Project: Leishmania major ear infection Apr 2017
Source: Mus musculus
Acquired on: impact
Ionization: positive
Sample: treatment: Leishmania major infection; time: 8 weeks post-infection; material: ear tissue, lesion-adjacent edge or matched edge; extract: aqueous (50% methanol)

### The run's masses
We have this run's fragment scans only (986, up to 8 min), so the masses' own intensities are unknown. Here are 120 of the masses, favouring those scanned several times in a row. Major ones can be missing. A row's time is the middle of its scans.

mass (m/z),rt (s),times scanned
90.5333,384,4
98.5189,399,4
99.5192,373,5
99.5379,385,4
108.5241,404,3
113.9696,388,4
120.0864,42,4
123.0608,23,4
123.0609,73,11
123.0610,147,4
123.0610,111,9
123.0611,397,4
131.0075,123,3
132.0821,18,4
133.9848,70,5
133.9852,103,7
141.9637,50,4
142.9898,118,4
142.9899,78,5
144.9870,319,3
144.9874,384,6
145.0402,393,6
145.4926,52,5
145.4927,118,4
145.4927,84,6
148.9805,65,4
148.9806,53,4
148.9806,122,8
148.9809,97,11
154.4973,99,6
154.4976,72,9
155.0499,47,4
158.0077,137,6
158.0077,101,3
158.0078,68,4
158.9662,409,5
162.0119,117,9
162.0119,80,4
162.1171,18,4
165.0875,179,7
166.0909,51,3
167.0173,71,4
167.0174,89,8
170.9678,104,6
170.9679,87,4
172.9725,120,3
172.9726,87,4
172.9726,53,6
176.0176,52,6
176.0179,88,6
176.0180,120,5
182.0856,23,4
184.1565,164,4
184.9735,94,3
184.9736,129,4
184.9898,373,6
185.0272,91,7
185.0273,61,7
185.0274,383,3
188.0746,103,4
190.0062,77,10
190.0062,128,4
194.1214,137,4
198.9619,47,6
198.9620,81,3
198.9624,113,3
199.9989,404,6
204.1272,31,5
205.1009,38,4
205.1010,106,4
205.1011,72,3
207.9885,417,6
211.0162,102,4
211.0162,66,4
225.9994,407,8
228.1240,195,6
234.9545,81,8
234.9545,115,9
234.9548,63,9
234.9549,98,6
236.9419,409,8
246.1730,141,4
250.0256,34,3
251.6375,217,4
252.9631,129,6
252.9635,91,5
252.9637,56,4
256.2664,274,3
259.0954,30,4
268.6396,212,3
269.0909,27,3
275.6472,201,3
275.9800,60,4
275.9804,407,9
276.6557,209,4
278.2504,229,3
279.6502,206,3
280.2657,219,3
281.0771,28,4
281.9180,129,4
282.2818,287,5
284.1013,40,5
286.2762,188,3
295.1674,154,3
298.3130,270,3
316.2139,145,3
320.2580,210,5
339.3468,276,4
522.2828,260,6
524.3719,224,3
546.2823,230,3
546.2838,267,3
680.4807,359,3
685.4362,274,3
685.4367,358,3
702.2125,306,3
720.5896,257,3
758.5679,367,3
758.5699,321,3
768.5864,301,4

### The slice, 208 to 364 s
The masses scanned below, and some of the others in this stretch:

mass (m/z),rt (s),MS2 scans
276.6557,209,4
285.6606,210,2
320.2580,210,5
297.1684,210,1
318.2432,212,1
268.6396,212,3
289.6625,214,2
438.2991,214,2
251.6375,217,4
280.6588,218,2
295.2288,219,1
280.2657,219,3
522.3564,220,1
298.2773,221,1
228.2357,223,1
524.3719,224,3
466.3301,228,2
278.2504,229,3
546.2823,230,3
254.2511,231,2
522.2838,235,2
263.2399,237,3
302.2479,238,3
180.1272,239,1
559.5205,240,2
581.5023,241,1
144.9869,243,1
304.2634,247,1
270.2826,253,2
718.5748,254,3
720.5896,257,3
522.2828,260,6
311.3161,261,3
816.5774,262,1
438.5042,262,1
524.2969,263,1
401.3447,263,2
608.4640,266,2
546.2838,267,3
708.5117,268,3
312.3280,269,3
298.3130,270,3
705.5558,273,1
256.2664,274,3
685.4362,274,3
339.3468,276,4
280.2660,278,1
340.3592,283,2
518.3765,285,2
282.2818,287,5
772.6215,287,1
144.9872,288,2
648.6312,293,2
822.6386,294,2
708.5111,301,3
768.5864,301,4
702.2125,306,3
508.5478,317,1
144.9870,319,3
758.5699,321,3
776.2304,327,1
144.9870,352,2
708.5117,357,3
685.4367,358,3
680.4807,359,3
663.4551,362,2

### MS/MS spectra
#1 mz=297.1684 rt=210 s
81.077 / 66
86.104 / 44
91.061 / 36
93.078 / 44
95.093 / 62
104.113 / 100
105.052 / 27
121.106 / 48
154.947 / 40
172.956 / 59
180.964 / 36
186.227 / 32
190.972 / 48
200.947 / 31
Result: Best ion formula, uncertain: C16H25O5+. The call may need more than this one scan. Some main peaks are unassigned, so the spectrum may be mixed.

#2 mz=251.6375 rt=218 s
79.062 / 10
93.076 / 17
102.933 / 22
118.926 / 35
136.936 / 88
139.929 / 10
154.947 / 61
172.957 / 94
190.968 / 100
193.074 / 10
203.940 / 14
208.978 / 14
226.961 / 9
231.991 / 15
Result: Likely inorganic or metal-containing ion.

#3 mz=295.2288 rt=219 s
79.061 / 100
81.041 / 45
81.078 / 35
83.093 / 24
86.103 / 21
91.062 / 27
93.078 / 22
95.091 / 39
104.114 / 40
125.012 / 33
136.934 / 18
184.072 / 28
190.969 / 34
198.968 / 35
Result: No annotation.

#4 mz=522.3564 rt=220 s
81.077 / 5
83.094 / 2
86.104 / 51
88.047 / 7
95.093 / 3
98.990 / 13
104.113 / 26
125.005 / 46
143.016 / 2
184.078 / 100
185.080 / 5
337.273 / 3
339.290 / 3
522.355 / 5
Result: The ion is C26H53NO7P+. Some main peaks are unassigned, so the spectrum may be mixed.

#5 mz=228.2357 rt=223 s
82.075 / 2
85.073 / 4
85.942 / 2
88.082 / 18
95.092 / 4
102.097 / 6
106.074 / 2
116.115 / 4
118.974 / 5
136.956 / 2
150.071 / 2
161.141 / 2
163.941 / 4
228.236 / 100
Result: No annotation.

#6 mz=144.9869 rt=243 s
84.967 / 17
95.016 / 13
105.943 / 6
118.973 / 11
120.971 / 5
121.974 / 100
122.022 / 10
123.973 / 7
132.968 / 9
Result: Likely inorganic or metal-containing ion.

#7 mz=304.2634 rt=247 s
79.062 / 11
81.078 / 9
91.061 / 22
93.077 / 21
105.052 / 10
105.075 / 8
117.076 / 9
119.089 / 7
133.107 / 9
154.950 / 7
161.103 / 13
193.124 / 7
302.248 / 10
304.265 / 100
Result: Best ion formula, uncertain: C20H34NO+.

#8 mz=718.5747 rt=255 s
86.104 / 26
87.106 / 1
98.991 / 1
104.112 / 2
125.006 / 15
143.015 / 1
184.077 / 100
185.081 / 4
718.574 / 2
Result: Likely formula C40H80NO7P ([M+H]+, ion C40H81NO7P+). Likely class: Glycerophospholipids. A better scan would help confirm this.
Fragment ions: 718.574 C40H81NO7P+ (precursor) | 184.077 C12H10NO+

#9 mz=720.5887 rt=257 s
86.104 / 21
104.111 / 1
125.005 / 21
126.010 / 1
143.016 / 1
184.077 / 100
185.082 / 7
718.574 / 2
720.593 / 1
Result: Likely the lipid PC O-32:0 (C40H82NO7P, [M+H]+).
Fragment ions: 720.593 C40H83NO7P+ (precursor) | 184.077 C12H10NO+

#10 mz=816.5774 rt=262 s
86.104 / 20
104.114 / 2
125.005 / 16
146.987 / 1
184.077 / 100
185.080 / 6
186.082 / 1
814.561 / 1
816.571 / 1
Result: Best ion formula, uncertain: C44H83NO10P+. Likely class: Glycerophospholipids.
Fragment ions: 816.571 C44H83NO10P+ (precursor) | 184.077 C12H10NO+

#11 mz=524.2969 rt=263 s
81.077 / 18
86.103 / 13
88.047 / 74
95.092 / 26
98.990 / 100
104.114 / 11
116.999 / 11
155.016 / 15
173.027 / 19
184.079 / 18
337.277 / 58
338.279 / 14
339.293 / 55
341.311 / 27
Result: The ion is C24H47NO9P+. Some main peaks are unassigned, so the spectrum may be mixed.

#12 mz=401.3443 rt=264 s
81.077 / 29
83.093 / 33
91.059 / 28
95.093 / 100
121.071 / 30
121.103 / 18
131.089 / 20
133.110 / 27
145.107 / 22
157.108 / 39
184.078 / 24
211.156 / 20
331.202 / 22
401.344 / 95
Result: Best ion formula, uncertain: C27H45O2+. A better scan would help confirm this. Some main peaks are unassigned, so the spectrum may be mixed.

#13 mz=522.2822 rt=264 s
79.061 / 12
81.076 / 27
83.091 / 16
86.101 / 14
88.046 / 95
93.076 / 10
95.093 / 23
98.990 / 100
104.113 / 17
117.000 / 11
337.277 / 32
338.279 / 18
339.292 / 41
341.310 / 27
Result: Best ion formula, uncertain: C24H45NO9P+. Some main peaks are unassigned, so the spectrum may be mixed.

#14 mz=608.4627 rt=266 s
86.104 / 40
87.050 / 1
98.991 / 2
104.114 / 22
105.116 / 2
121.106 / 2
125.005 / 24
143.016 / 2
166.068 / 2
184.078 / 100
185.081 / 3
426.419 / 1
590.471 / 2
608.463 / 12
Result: Likely the lipid PC O-24:0 (C32H66NO7P, [M+H]+).
Fragment ions: 608.463 C32H67NO7P+ (precursor) | 184.078 C12H10NO+

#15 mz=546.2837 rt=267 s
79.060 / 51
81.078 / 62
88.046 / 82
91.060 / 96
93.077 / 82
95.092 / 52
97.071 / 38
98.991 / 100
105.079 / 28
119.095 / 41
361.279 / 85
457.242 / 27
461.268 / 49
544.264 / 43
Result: Best ion formula, uncertain: C26H45NO9P+. A better scan would help confirm this.

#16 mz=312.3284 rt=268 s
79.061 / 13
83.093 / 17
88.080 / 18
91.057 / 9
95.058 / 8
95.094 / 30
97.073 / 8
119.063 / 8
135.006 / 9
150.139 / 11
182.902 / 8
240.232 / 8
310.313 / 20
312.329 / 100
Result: Best ion formula, uncertain: C20H42NO+. The call may need more than this one scan.

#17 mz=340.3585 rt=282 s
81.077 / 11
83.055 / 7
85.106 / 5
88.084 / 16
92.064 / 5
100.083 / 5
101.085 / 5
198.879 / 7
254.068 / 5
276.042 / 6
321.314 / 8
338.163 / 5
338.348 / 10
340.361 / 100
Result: Best ion formula, uncertain: C22H46NO+. The call may need more than this one scan.

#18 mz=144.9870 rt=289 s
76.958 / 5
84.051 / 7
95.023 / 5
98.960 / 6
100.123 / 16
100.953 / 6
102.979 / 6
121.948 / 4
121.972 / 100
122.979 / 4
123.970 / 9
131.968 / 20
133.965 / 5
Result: Likely inorganic or metal-containing ion.

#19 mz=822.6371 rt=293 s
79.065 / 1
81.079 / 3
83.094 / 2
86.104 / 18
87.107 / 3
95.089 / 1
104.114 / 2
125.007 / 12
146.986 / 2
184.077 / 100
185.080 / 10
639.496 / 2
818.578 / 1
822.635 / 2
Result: Likely the lipid PC O-40:5 (C48H88NO7P, [M+H]+).
Fragment ions: 822.635 C48H89NO7P+ (precursor) | 184.077 C12H10NO+

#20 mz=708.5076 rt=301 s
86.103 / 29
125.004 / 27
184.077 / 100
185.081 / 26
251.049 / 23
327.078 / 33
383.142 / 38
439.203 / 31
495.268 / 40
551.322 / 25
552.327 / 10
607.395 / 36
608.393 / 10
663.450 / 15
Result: Precursor loses C2H7N to 663.450.

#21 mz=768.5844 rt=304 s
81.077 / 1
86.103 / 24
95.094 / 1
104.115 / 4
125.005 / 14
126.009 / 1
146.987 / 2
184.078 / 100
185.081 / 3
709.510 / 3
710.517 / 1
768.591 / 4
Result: The ion is C44H83NO7P+.
Fragment ions: 768.591 C44H83NO7P+ (precursor) | 184.078 C12H10NO+

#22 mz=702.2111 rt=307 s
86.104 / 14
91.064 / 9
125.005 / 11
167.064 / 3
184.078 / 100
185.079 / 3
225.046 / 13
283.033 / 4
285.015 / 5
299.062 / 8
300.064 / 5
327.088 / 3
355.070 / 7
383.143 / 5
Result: Likely siloxane background ion. A better scan would help confirm this.

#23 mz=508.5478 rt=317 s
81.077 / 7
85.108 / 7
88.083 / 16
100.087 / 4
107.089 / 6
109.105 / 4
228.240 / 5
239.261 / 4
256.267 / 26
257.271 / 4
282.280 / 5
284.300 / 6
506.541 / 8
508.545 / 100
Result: Best ion formula, uncertain: C34H70NO+. A better scan would help confirm this.

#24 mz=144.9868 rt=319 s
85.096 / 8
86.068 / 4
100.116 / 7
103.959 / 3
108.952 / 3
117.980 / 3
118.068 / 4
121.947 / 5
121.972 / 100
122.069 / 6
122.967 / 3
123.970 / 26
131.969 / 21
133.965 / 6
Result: Likely inorganic or metal-containing ion.

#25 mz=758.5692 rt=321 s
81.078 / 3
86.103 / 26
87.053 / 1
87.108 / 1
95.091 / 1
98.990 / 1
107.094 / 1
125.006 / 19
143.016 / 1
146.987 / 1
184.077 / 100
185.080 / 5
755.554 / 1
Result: Likely formula C42H80NO8P ([M+H]+, ion C42H81NO8P+). Likely class: Glycerophospholipids.
Fragment ions: 184.077 C12H10NO+

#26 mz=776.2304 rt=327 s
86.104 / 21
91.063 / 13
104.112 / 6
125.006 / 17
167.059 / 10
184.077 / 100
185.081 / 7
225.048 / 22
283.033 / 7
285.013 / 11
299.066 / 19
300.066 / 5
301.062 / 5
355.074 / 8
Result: Likely siloxane background ion. A better scan would help confirm this.

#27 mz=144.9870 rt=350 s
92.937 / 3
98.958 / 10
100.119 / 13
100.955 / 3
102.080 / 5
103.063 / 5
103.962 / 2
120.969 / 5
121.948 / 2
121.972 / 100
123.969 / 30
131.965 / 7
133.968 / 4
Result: Likely inorganic or metal-containing ion.

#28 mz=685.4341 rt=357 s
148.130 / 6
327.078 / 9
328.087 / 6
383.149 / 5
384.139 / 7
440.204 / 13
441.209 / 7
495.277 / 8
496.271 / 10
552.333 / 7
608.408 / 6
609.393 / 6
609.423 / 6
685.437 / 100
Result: Best ion formula, uncertain: C42H63NaO4P+. Another ion of the same compound would help confirm this.

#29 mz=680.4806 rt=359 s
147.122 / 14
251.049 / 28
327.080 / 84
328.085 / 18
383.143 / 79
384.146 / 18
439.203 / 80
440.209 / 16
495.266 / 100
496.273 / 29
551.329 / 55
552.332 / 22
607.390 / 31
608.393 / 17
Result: [M+NH4]+ of C42H63O4P; best candidate, uncertain: Tris(2,4-di-tert-butylphenyl)phosphate, CC(C)(C)c1ccc(OP(=O)(Oc2ccc(C(C)(C)C)cc2C(C)(C)C)Oc2ccc(C(C)(C)C)cc2C(C)(C)C)c(C(C)(C)C)c1. Likely class: Organic phosphoric acids and derivatives.
Fragment ions: 608.393 C37H55NO4P+ loss of C5H12 | 607.390 C38H56O4P+ loss of C4H11N | 551.329 C34H48O4P+ | 495.266 C30H40O4P+ | 439.203 C26H32O4P+ | 383.143 C22H24O4P+
Possible structures for C42H63O4P [M+NH4]+ (probability): Tris(2,4-di-tert-butylphenyl)phosphate, CC(C)(C)c1ccc(OP(=O)(Oc2ccc(C(C)(C)C)cc2C(C)(C)C)Oc2ccc(C(C)(C)C)cc2C(C)(C)C)c(C(C)(C)C)c1, p=0.70 | something else, p=0.30

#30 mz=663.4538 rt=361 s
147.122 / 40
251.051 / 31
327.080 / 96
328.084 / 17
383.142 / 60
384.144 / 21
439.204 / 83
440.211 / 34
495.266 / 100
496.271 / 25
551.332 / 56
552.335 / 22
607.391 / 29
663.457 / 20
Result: Comes out with scan 29, and together they fit one molecule, C42H63O4P, as [M+NH4]+ there and [M+H]+ here. Formula C42H63O4P, ion [M+H]+. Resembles Tris(2,4-di-tert-butylphenyl)phosphate (CC(C)(C)c1ccc(OP(=O)(Oc2ccc(C(C)(C)C)cc2C(C)(C)C)Oc2ccc(C(C)(C)C)cc2C(C)(C)C)c(C(C)(C)C)c1) but not peak for peak; possibly an isomer. Belongs to Organic acids and derivatives > Organic phosphoric acids and derivatives.
Fragment ions: 663.457 C42H64O4P+ (precursor) | 607.391 C38H56O4P+ loss of C4H8 | 551.332 C34H48O4P+ | 495.266 C30H40O4P+ | 439.204 C26H32O4P+ | 383.142 C22H24O4P+

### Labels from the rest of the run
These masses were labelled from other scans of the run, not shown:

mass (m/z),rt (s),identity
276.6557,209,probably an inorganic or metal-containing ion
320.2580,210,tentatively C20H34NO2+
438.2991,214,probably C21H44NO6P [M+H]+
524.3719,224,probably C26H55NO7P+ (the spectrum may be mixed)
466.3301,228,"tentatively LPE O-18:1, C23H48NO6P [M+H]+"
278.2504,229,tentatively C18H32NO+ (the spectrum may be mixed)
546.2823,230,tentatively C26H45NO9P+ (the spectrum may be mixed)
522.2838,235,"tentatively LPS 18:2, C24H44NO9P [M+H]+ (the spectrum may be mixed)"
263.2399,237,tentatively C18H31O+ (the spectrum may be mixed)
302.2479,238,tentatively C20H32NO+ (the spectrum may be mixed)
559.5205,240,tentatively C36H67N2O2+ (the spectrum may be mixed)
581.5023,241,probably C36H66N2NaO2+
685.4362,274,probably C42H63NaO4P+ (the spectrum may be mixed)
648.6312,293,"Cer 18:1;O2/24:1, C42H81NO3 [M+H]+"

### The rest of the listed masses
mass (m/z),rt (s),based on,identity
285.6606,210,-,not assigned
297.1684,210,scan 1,tentatively C16H25O5+ (the spectrum may be mixed)
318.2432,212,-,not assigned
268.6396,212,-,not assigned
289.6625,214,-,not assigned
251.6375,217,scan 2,probably an inorganic or metal-containing ion
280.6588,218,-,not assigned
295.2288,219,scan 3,not assigned
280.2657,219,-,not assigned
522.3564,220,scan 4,probably C26H53NO7P+ (the spectrum may be mixed)
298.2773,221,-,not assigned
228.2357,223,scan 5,not assigned
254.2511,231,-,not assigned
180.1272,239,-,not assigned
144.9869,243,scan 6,probably an inorganic or metal-containing ion
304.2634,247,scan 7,tentatively C20H34NO+
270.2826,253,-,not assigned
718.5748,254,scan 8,probably C40H80NO7P [M+H]+
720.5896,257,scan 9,"likely PC O-32:0, C40H82NO7P [M+H]+"
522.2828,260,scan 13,tentatively C24H45NO9P+ (the spectrum may be mixed)
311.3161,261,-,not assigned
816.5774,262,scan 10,tentatively C44H83NO10P+
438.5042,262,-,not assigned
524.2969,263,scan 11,probably C24H47NO9P+ (the spectrum may be mixed)
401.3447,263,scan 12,tentatively C27H45O2+ (the spectrum may be mixed)
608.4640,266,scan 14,"likely PC O-24:0, C32H66NO7P [M+H]+"
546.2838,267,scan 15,tentatively C26H45NO9P+
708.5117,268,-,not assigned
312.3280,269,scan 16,tentatively C20H42NO+
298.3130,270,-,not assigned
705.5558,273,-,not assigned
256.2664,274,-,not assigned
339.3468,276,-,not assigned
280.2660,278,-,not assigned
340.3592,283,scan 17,tentatively C22H46NO+
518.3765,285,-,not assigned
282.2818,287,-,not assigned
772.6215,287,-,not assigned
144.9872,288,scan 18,probably an inorganic or metal-containing ion
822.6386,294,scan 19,"likely PC O-40:5, C48H88NO7P [M+H]+"
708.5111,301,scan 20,not assigned
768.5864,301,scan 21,C44H83NO7P+
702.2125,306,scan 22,probably a siloxane background ion
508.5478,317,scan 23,tentatively C34H70NO+
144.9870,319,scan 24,probably an inorganic or metal-containing ion
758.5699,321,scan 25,probably C42H80NO8P [M+H]+
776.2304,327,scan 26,probably a siloxane background ion
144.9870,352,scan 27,probably an inorganic or metal-containing ion
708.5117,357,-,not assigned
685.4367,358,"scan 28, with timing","probably [M+Na]+ of the molecule that gives 663.4551 (tentatively Tris(2,4-di-tert-butylphenyl)phosphate or an isomer), usually a lab contaminant"
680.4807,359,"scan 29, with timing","probably [M+NH4]+ of the molecule that gives 663.4551 (tentatively Tris(2,4-di-tert-butylphenyl)phosphate or an isomer), usually a lab contaminant"
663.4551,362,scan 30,"tentatively Tris(2,4-di-tert-butylphenyl)phosphate or an isomer, C42H63O4P [M+H]+, usually a lab contaminant"

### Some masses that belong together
- At 362 s, 3 masses probably come from one molecule, tentatively Tris(2,4-di-tert-butylphenyl)phosphate or an isomer (C42H63O4P), usually a lab contaminant: 663.4551 [M+H]+, 685.4367 [M+Na]+ and 680.4807 [M+NH4]+.